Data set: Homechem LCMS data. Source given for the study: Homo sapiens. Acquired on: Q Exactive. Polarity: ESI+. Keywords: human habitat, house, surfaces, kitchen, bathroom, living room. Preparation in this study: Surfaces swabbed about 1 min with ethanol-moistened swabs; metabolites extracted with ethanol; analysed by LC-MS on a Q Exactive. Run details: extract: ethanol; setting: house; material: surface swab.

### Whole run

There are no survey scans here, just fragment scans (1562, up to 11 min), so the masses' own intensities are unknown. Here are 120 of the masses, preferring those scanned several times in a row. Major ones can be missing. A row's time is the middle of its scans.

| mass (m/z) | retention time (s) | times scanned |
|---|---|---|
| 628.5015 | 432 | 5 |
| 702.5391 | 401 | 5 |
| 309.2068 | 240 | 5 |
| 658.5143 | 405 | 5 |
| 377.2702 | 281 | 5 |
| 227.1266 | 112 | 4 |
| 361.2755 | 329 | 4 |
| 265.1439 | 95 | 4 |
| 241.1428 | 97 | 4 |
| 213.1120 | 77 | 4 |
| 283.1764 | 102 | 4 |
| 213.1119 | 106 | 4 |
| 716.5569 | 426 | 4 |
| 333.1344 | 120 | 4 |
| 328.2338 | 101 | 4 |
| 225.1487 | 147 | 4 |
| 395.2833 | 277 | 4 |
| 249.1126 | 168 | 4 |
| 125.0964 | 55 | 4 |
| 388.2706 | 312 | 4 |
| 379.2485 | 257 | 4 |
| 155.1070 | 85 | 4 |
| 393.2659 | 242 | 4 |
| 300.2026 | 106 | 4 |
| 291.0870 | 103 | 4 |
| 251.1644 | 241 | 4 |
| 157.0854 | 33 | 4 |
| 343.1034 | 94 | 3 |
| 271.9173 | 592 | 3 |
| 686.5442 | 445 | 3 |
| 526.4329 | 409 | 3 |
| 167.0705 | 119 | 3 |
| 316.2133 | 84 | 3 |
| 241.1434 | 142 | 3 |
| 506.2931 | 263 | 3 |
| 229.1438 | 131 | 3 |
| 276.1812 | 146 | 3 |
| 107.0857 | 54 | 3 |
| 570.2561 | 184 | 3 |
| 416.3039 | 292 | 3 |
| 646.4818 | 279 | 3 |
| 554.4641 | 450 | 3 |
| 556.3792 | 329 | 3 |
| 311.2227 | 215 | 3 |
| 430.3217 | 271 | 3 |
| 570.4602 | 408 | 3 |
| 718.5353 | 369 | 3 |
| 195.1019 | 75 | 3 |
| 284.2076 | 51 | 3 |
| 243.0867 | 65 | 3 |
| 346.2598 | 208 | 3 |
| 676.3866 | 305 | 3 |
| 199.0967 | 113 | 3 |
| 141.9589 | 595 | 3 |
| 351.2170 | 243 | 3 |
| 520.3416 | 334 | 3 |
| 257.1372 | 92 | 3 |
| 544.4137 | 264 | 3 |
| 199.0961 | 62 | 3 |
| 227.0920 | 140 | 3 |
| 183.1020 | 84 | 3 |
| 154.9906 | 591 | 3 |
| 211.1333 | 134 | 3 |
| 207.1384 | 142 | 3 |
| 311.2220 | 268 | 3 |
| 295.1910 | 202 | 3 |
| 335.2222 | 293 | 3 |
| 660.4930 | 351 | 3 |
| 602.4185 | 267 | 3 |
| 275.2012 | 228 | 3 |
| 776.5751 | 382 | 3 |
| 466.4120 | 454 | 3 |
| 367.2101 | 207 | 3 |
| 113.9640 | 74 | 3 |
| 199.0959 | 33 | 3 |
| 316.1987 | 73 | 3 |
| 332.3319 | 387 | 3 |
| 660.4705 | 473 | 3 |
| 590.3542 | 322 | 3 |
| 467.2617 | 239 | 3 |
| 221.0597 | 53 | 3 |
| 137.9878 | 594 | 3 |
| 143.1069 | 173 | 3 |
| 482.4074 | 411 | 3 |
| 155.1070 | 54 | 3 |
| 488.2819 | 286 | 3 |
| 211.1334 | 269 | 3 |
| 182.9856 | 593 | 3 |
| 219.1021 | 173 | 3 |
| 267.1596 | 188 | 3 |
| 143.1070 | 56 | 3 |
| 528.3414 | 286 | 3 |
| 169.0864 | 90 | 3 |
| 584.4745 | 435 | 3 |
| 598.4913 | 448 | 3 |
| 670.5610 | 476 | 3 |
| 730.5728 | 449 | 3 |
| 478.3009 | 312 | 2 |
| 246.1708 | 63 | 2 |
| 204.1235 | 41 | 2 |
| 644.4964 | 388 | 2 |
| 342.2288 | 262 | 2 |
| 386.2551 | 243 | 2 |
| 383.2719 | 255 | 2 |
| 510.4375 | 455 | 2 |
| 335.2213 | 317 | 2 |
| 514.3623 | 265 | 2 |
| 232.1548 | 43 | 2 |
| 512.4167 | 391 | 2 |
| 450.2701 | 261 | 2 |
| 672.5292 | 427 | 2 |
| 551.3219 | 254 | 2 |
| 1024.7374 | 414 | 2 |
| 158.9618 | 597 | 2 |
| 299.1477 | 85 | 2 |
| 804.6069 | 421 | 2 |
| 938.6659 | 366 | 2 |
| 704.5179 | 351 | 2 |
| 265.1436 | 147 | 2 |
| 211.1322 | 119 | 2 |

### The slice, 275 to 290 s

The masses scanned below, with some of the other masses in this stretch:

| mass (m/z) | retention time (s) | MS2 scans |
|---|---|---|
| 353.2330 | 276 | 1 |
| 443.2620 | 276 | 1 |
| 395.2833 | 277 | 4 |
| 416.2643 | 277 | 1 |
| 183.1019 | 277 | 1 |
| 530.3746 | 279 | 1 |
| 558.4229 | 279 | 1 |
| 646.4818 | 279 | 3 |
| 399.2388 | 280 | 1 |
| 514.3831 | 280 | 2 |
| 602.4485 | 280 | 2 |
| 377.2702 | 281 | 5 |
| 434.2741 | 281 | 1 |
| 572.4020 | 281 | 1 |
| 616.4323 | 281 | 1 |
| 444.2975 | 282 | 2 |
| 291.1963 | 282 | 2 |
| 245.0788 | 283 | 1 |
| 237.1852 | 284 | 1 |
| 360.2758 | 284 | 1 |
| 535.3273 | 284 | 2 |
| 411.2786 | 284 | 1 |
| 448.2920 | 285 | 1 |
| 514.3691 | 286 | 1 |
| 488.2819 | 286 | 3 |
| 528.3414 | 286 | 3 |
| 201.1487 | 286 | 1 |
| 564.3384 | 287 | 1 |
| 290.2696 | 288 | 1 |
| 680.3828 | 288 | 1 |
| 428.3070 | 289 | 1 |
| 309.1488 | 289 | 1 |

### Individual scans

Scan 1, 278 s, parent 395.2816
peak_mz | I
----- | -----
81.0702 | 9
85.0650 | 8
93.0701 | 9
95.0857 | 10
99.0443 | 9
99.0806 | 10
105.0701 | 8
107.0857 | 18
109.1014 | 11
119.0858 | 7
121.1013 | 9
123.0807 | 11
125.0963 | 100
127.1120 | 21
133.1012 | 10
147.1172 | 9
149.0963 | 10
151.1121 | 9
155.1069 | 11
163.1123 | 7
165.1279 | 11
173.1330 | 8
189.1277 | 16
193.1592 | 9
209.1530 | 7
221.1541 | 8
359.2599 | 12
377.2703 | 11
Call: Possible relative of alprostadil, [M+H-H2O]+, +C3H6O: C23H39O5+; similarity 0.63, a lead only. Tentative formulas, best first: C24H35N4O+, score 0.49. Precursor loses H2O to 377.2703, 2 H2O to 359.2599. Small ions: 173.1330 C13H17+, 165.1279 C11H17O+, 163.1123 C11H15O+, 155.1069 C9H15O2+, 151.1121 C10H15O+, 149.0963 C10H13O+, 147.1172 C11H15+, 133.1012 C10H13+, 127.1120 C8H15O+, 125.0963 C8H13O+, 123.0807 C8H11O+, 121.1013 C9H13+, 119.0858 C9H11+, 109.1014 C8H13+, 107.0857 C8H11+, 105.0701 C8H9+, 99.0806 C6H11O+, 99.0443 C5H7O2+, 95.0857 C7H11+, 93.0701 C7H9+, 85.0650 C5H9O+, 81.0702 C6H9+.

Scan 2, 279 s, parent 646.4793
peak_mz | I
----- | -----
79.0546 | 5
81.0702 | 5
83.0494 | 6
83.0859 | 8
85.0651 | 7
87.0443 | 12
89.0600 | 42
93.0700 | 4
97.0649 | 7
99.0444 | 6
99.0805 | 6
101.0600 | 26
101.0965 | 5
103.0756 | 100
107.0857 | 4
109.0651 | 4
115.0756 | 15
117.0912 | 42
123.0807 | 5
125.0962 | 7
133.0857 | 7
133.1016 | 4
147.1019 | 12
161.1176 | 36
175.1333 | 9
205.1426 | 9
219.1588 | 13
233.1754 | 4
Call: Tentative formulas, best first: C37H64N3O6+, score 0.12. Small ions: 161.1176 C8H17O3+, 147.1019 C7H15O3+, 125.0962 C8H13O+, 117.0912 C6H13O2+, 115.0756 C6H11O2+, 103.0756 C5H11O2+, 101.0965 C6H13O+, 101.0600 C5H9O2+, 99.0805 C6H11O+, 99.0444 C5H7O2+, 97.0649 C6H9O+, 89.0600 C4H9O2+, 87.0443 C4H7O2+, 85.0651 C5H9O+, 83.0859 C6H11+, 83.0494 C5H7O+, 81.0702 C6H9+.

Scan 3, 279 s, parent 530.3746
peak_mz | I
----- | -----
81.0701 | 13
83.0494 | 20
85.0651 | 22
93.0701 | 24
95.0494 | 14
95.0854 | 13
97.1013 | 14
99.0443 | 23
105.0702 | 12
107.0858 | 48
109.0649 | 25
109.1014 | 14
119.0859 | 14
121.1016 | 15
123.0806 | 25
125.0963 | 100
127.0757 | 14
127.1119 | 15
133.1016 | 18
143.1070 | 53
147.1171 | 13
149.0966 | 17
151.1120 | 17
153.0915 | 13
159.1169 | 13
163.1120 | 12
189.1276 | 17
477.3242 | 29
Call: Tentative formulas, best first: C25H58NO6P2+, score 0.41. Small ions: 163.1120 C11H15O+, 159.1169 C12H15+, 153.0915 C9H13O2+, 151.1120 C10H15O+, 149.0966 C10H13O+, 147.1171 C11H15+, 143.1070 C8H15O2+, 133.1016 C10H13+, 127.1119 C8H15O+, 127.0757 C7H11O2+, 125.0963 C8H13O+, 123.0806 C8H11O+, 121.1016 C9H13+, 119.0859 C9H11+, 109.1014 C8H13+, 109.0649 C7H9O+, 107.0858 C8H11+, 105.0702 C8H9+, 99.0443 C5H7O2+, 97.1013 C7H13+, 95.0854 C7H11+, 95.0494 C6H7O+, 93.0701 C7H9+, 85.0651 C5H9O+, 83.0494 C5H7O+, 81.0701 C6H9+.

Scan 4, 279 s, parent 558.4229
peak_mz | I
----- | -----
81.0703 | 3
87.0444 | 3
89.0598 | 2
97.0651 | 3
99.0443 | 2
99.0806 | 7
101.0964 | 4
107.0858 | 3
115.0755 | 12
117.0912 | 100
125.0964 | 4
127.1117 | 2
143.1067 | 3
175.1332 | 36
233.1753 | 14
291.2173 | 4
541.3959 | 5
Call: Tentatively PPG (9), CC(O)COC(C)COC(C)COC(C)COC(C)COC(C)COC(C)COC(C)COC(C)CO (C27H56O10, [M+NH4]+). Estimated probability 0.65. Likely class: Organooxygen compounds.
Structure candidates for C27H56O10 [M+NH4]+, most likely first: PPG (9), CC(O)COC(C)COC(C)COC(C)COC(C)COC(C)COC(C)COC(C)COC(C)CO 65% | not listed 35%
Annotated peaks: 541.3959 C27H57O10+ (NH3 lost) | 291.2173 C15H31O5+ | 233.1753 C12H25O4+ | 175.1332 C9H19O3+ | 125.0964 C8H13O+ | 117.0912 C6H13O2+ | 115.0755 C6H11O2+ | 99.0806 C6H11O+

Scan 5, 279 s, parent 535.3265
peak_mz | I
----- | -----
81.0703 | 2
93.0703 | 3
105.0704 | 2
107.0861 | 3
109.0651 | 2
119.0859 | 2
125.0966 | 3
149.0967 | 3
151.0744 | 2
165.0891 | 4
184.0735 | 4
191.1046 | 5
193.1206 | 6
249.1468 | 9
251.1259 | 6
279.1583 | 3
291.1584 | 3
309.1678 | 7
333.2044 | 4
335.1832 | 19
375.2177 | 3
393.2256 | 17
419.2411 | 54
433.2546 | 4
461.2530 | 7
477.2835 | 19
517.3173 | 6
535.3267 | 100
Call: Tentative formulas, best first: C29H44N4NaO4+, score 0.09; C28H48NaO8+, score 0.08. Small ions: 149.0967 C10H13O+, 125.0966 C8H13O+, 107.0861 C8H11+, 93.0703 C7H9+.

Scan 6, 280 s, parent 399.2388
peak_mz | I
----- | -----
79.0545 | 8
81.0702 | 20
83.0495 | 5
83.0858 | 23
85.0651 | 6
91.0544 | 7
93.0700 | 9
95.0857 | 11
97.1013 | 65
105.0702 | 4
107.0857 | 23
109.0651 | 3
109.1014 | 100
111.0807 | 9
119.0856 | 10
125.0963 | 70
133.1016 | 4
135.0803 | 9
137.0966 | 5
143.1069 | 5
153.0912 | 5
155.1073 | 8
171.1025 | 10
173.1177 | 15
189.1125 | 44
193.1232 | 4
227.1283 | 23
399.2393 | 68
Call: Ion C21H35O7+, likely [M+H]+ of C21H34O7; structure open. Estimated probability 0.73.
Annotated peaks: 399.2393 C21H35O7+ precursor | 227.1283 C12H19O4+ (C9H16O3 lost) | 193.1232 C12H17O2+ | 189.1125 C9H17O4+ | 173.1177 C9H17O3+ | 171.1025 C9H15O3+ | 155.1073 C9H15O2+ | 153.0912 C9H13O2+ | 143.1069 C8H15O2+ | 137.0966 C9H13O+ | 135.0803 C9H11O+ | 133.1016 C10H13+ | 125.0963 C8H13O+ | 119.0856 C9H11+ | 111.0807 C7H11O+ | 109.1014 C8H13+ | 107.0857 C8H11+ | 97.1013 C7H13+ | 95.0857 C7H11+ | 93.0700 C7H9+ | 91.0544 C7H7+ | 85.0651 C5H9O+ | 83.0858 C6H11+ | 83.0495 C5H7O+ | 81.0702 C6H9+ | 79.0545 C6H7+

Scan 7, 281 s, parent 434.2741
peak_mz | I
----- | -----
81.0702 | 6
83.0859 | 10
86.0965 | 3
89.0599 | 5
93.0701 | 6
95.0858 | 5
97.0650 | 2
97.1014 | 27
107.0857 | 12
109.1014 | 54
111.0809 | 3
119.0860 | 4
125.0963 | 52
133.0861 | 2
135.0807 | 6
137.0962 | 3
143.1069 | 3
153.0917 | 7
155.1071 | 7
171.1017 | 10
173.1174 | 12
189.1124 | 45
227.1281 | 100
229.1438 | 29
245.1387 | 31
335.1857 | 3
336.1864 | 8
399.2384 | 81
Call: Ion C21H40NO8+, likely [M+NH4]+ of C21H36O8; structure open. This scan alone may not settle the call. Estimated probability 0.72.
Annotated peaks: 399.2384 C21H35O7+ (H2O + NH3 lost) | 245.1387 C12H21O5+ (C9H19NO3 lost) | 229.1438 C12H21O4+ | 227.1281 C12H19O4+ | 189.1124 C9H17O4+ | 173.1174 C9H17O3+ | 171.1017 C9H15O3+ | 155.1071 C9H15O2+ | 153.0917 C9H13O2+ | 135.0807 C9H11O+ | 125.0963 C8H13O+ | 119.0860 C9H11+ | 109.1014 C8H13+ | 107.0857 C8H11+ | 97.1014 C7H13+ | 95.0858 C7H11+ | 93.0701 C7H9+ | 89.0599 C4H9O2+ | 83.0859 C6H11+ | 81.0702 C6H9+

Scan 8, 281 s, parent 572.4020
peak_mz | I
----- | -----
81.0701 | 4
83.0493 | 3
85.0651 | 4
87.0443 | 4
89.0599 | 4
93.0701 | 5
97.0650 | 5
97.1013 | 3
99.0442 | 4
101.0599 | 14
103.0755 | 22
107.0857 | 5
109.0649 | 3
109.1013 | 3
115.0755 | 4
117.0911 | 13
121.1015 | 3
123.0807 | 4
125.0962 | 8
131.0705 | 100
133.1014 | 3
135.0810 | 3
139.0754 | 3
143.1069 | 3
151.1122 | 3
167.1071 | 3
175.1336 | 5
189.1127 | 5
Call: Ion C27H58NO11+, likely [M+NH4]+ of C27H54O11; structure open. This scan alone may not settle the call. Estimated probability 0.73.
Annotated peaks: 189.1127 C9H17O4+ | 175.1336 C9H19O3+ | 131.0705 C6H11O3+ | 125.0962 C8H13O+ | 117.0911 C6H13O2+ | 115.0755 C6H11O2+ | 107.0857 C8H11+ | 103.0755 C5H11O2+ | 101.0599 C5H9O2+ | 97.0650 C6H9O+ | 93.0701 C7H9+ | 87.0443 C4H7O2+

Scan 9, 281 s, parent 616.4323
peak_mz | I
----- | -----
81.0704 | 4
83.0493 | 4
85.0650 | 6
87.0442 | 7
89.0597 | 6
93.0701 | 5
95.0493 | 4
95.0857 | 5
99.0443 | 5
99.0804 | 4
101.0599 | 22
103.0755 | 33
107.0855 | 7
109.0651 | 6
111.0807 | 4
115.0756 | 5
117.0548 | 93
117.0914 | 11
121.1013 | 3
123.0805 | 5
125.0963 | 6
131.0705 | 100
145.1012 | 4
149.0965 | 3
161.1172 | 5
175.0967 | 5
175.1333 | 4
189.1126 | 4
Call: Tentative formulas, best first: C31H64NNaO7P+, score 0.15. Small ions: 131.0705 C6H11O3+, 125.0963 C8H13O+, 117.0914 C6H13O2+, 117.0548 C5H9O3+, 109.0651 C7H9O+, 107.0855 C8H11+, 103.0755 C5H11O2+, 101.0599 C5H9O2+, 95.0857 C7H11+, 93.0701 C7H9+, 89.0597 C4H9O2+, 87.0442 C4H7O2+, 85.0650 C5H9O+.

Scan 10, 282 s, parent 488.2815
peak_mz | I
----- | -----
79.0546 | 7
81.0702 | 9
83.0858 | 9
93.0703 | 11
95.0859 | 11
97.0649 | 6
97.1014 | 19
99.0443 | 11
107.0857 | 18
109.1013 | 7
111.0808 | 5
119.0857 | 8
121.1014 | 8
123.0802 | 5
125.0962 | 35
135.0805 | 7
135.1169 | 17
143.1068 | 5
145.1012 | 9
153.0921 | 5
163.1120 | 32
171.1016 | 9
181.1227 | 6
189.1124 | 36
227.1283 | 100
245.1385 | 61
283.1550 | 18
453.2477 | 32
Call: Small ions: 171.1016 C9H15O3+, 163.1120 C11H15O+, 145.1012 C11H13+, 143.1068 C8H15O2+, 135.1169 C10H15+, 135.0805 C9H11O+, 125.0962 C8H13O+, 121.1014 C9H13+, 119.0857 C9H11+, 109.1013 C8H13+, 107.0857 C8H11+, 99.0443 C5H7O2+, 97.1014 C7H13+, 97.0649 C6H9O+, 95.0859 C7H11+, 93.0703 C7H9+, 83.0858 C6H11+, 81.0702 C6H9+, 79.0546 C6H7+.

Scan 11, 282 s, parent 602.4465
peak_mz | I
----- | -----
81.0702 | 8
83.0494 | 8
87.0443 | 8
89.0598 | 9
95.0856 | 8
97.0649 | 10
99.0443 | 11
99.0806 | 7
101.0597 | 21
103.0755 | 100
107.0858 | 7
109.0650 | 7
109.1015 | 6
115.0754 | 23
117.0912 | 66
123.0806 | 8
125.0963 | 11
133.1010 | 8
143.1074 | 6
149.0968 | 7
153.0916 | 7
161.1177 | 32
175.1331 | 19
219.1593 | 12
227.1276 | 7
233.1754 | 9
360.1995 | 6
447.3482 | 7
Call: Ion C29H64NO11+, likely [M+NH4]+ of C29H60O11; structure open. This scan alone may not settle the call. Estimated probability 0.86.
Annotated peaks: 233.1754 C12H25O4+ | 227.1276 C12H19O4+ | 219.1593 C11H23O4+ | 175.1331 C9H19O3+ | 161.1177 C8H17O3+ | 153.0916 C9H13O2+ | 149.0968 C10H13O+ | 143.1074 C8H15O2+ | 133.1010 C10H13+ | 125.0963 C8H13O+ | 123.0806 C8H11O+ | 117.0912 C6H13O2+ | 115.0754 C6H11O2+ | 109.1015 C8H13+ | 109.0650 C7H9O+ | 107.0858 C8H11+ | 103.0755 C5H11O2+ | 101.0597 C5H9O2+ | 99.0806 C6H11O+ | 99.0443 C5H7O2+ | 97.0649 C6H9O+ | 95.0856 C7H11+ | 89.0598 C4H9O2+ | 87.0443 C4H7O2+ | 83.0494 C5H7O+ | 81.0702 C6H9+

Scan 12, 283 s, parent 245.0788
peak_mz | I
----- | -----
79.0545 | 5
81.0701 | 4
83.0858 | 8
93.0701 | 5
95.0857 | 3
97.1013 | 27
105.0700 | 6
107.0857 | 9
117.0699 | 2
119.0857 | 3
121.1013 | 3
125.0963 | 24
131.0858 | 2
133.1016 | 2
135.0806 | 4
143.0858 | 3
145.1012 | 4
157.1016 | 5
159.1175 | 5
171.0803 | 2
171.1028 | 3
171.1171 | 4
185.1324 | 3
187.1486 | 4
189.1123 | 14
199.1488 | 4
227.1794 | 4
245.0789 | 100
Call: Ion C12H14NaO4+, likely [M+Na]+ of C12H14O4; structure open. Another ion of the same compound would help confirm this. Estimated probability 0.82.
Annotated peaks: 245.0789 C12H14NaO4+ precursor | 171.0803 C12H11O+ | 143.0858 C11H11+ (CH3NaO4 lost) | 135.0806 C9H11O+ (C3H3NaO3 lost) | 133.1016 C10H13+ (C2HNaO4 lost) | 131.0858 C10H11+ (C2H3NaO4 lost) | 125.0963 C8H13O+ (C4HNaO3 lost) | 121.1013 C9H13+ (C3HNaO4 lost) | 119.0857 C9H11+ (C3H3NaO4 lost) | 117.0699 C9H9+ (C3H5NaO4 lost) | 107.0857 C8H11+ (C4H3NaO4 lost) | 105.0700 C8H9+ (C4H5NaO4 lost) | 95.0857 C7H11+ (C5H3NaO4 lost) | 93.0701 C7H9+ (C5H5NaO4 lost) | 83.0858 C6H11+ (C6H3NaO4 lost) | 81.0701 C6H9+ (C6H5NaO4 lost) | 79.0545 C6H7+ (C6H7NaO4 lost)

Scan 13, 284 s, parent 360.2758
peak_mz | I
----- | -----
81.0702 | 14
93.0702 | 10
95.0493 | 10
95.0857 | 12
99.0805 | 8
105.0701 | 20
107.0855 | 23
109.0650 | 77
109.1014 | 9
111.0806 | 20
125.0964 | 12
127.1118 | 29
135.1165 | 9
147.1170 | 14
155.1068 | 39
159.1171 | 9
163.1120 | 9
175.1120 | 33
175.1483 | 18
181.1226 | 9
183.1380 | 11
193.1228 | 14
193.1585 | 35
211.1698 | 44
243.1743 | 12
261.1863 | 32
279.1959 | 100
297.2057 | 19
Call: Tentative formulas, best first: C19H38NO5+, score 0.76. Under C19H38NO5+: fragment formulas: 297.2057 C17H29O4+, 279.1959 C17H27O3+, 261.1863 C17H25O2+, 243.1743 C17H23O+, 211.1698 C13H23O2+, 193.1585 C13H21O+, 193.1228 C12H17O2+, 183.1380 C11H19O2+, 181.1226 C11H17O2+, 175.1483 C13H19+, 175.1120 C12H15O+, 163.1120 C11H15O+, 159.1171 C12H15+, 155.1068 C9H15O2+, 147.1170 C11H15+, 135.1165 C10H15+, 127.1118 C8H15O+, 125.0964 C8H13O+, 111.0806 C7H11O+, 109.1014 C8H13+, 109.0650 C7H9O+, 107.0855 C8H11+, 105.0701 C8H9+, 99.0805 C6H11O+, 95.0857 C7H11+, 95.0493 C6H7O+, 93.0702 C7H9+, 81.0702 C6H9+.

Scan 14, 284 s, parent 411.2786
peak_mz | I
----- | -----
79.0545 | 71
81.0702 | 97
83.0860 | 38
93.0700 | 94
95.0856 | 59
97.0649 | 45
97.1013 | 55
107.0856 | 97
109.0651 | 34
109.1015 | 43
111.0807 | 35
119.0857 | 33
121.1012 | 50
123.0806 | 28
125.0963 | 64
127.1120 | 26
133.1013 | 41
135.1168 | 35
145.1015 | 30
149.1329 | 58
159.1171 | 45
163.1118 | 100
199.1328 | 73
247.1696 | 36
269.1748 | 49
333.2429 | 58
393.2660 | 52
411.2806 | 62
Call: Tentative formulas, best first: C20H43O6S+, score 0.09. Small ions: 163.1118 C11H15O+, 159.1171 C12H15+, 149.1329 C11H17+, 145.1015 C11H13+, 135.1168 C10H15+, 133.1013 C10H13+, 127.1120 C8H15O+, 125.0963 C8H13O+, 123.0806 C8H11O+, 121.1012 C9H13+, 119.0857 C9H11+, 111.0807 C7H11O+, 109.1015 C8H13+, 109.0651 C7H9O+, 107.0856 C8H11+, 97.1013 C7H13+, 97.0649 C6H9O+, 95.0856 C7H11+, 93.0700 C7H9+, 83.0860 C6H11+, 81.0702 C6H9+, 79.0545 C6H7+.

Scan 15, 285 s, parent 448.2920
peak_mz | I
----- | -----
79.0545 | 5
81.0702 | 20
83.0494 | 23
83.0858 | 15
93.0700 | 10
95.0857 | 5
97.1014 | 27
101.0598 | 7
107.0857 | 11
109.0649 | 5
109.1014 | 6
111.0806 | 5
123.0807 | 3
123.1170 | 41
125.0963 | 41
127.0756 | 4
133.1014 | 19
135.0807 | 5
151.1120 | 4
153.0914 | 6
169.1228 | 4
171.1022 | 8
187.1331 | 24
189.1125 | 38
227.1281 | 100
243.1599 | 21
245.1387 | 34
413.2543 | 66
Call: Ion formula probably C22H42NO8+.
Annotated peaks: 413.2543 C22H37O7+ (H2O + NH3 lost) | 245.1387 C12H21O5+ | 243.1599 C13H23O4+ | 227.1281 C12H19O4+ | 189.1125 C9H17O4+ | 187.1331 C10H19O3+ | 171.1022 C9H15O3+ | 169.1228 C10H17O2+ | 153.0914 C9H13O2+ | 151.1120 C10H15O+ | 135.0807 C9H11O+ | 133.1014 C10H13+ | 127.0756 C7H11O2+ | 125.0963 C8H13O+ | 123.1170 C9H15+ | 111.0806 C7H11O+ | 109.1014 C8H13+ | 109.0649 C7H9O+ | 107.0857 C8H11+ | 101.0598 C5H9O2+ | 97.1014 C7H13+ | 95.0857 C7H11+ | 93.0700 C7H9+ | 83.0858 C6H11+ | 83.0494 C5H7O+ | 81.0702 C6H9+ | 79.0545 C6H7+

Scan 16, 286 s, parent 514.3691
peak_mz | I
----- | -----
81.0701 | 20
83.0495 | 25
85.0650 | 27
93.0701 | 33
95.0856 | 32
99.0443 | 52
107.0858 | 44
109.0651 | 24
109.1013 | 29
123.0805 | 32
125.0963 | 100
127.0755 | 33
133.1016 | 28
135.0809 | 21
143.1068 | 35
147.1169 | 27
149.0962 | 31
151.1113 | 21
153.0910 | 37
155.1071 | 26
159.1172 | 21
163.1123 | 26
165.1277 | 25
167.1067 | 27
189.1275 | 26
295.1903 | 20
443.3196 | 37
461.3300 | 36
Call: Tentative formulas, best first: C35H48NO2+, score 0.87. Under C35H48NO2+: peaks explained: 189.1275 C13H17O+, 167.1067 C10H15O2+, 165.1277 C11H17O+, 163.1123 C11H15O+, 159.1172 C12H15+, 155.1071 C9H15O2+, 153.0910 C9H13O2+, 151.1113 C10H15O+, 149.0962 C10H13O+, 147.1169 C11H15+, 143.1068 C8H15O2+, 135.0809 C9H11O+, 133.1016 C10H13+, 127.0755 C7H11O2+, 125.0963 C8H13O+, 123.0805 C8H11O+, 109.1013 C8H13+, 109.0651 C7H9O+, 107.0858 C8H11+, 99.0443 C5H7O2+, 95.0856 C7H11+, 93.0701 C7H9+, 85.0650 C5H9O+, 83.0495 C5H7O+, 81.0701 C6H9+.

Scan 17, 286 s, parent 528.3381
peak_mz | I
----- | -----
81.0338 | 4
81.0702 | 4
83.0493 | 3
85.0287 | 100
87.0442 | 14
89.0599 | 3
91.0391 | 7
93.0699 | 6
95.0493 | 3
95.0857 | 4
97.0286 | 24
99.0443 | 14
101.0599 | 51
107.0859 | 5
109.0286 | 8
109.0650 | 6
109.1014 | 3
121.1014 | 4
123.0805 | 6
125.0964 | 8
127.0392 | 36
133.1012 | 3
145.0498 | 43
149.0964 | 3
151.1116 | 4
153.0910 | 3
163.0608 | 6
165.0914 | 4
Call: Ion C24H50NO11+, likely [M+NH4]+ of C24H46O11; structure open. Estimated probability 0.96.
Structure candidates for C24H46O11 [M+NH4]+, most likely first: CCCCCCCCCCCCOC1OC(COC2OC(CO)C(O)C(O)C2O)C(O)C(O)C1O 6% | CCCCCCCCCCCCOC1OC(CO)C(OC2OC(CO)C(O)C(O)C2O)C(O)C1O 4% | not listed 90%
Annotated peaks: 163.0608 C6H11O5+ | 151.1116 C10H15O+ | 145.0498 C6H9O4+ | 127.0392 C6H7O3+ | 125.0964 C8H13O+ | 123.0805 C8H11O+ | 121.1014 C9H13+ | 109.0650 C7H9O+ | 109.0286 C6H5O2+ | 107.0859 C8H11+ | 101.0599 C5H9O2+ | 99.0443 C5H7O2+ | 97.0286 C5H5O2+ | 93.0699 C7H9+ | 91.0391 C3H7O3+ | 87.0442 C4H7O2+ | 85.0287 C4H5O2+

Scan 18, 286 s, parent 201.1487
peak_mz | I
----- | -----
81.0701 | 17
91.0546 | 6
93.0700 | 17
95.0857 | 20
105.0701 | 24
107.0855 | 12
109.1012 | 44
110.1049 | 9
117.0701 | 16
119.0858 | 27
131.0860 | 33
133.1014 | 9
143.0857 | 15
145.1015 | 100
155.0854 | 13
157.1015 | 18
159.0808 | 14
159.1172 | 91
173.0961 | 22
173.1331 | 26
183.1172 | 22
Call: Ion formula C11H21O3+; adduct and structure open. This scan alone may not settle the call.

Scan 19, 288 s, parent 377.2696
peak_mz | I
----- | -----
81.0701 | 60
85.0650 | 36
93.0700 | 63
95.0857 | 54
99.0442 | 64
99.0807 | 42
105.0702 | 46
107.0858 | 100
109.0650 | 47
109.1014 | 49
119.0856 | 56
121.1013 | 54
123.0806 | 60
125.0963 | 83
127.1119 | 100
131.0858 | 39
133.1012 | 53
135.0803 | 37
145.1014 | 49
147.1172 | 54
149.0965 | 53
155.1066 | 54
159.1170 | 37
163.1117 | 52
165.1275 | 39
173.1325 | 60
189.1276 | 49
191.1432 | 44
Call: Ion formula probably C23H37O4+. This scan alone may not settle the call. Estimated probability 0.78.
Annotated peaks: 191.1432 C13H19O+ (C10H18O3 lost) | 189.1276 C13H17O+ (C10H20O3 lost) | 173.1325 C13H17+ | 165.1275 C11H17O+ | 163.1117 C11H15O+ | 159.1170 C12H15+ | 155.1066 C9H15O2+ | 149.0965 C10H13O+ | 147.1172 C11H15+ | 145.1014 C11H13+ | 135.0803 C9H11O+ | 133.1012 C10H13+ | 131.0858 C10H11+ | 127.1119 C8H15O+ | 125.0963 C8H13O+ | 123.0806 C8H11O+ | 121.1013 C9H13+ | 119.0856 C9H11+ | 109.1014 C8H13+ | 109.0650 C7H9O+ | 107.0858 C8H11+ | 105.0702 C8H9+ | 99.0807 C6H11O+ | 99.0442 C5H7O2+ | 95.0857 C7H11+ | 93.0700 C7H9+ | 85.0650 C5H9O+ | 81.0701 C6H9+

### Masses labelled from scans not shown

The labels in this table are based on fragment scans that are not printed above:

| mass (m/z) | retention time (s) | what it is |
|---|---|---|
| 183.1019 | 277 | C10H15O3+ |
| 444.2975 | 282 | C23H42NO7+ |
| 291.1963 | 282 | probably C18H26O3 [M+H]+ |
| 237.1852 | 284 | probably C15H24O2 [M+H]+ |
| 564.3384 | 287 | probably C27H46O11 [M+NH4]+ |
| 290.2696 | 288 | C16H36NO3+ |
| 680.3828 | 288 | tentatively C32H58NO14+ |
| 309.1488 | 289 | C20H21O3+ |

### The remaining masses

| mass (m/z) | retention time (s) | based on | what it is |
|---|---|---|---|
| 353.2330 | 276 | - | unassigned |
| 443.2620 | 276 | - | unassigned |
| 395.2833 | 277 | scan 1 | unassigned |
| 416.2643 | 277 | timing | probably [M+NH4]+ of the molecule that gives 399.2388 (C21H34O7) |
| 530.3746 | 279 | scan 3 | unassigned |
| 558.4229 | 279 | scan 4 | tentatively PPG (9), C27H56O10 [M+NH4]+, usually a lab contaminant |
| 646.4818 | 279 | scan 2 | unassigned |
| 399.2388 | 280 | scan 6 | probably C21H34O7 [M+H]+ |
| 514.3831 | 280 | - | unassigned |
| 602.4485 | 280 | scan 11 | probably C29H60O11 [M+NH4]+ |
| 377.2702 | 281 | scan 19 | tentatively C23H37O4+ |
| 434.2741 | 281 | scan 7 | probably C21H36O8 [M+NH4]+ |
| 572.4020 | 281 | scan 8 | probably C27H54O11 [M+NH4]+ |
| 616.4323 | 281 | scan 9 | unassigned |
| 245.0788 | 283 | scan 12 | probably C12H14O4 [M+Na]+ |
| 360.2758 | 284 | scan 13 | unassigned |
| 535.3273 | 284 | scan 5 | unassigned |
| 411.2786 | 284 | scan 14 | unassigned |
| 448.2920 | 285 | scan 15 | tentatively C22H42NO8+ |
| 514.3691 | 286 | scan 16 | unassigned |
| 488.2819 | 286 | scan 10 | unassigned |
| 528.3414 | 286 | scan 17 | probably C24H46O11 [M+NH4]+ |
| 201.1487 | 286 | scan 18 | probably C11H21O3+ |
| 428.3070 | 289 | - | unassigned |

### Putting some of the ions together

- At 280 s, 2 masses probably come from one molecule, C21H34O7: 399.2388 [M+H]+ and 416.2643 [M+NH4]+.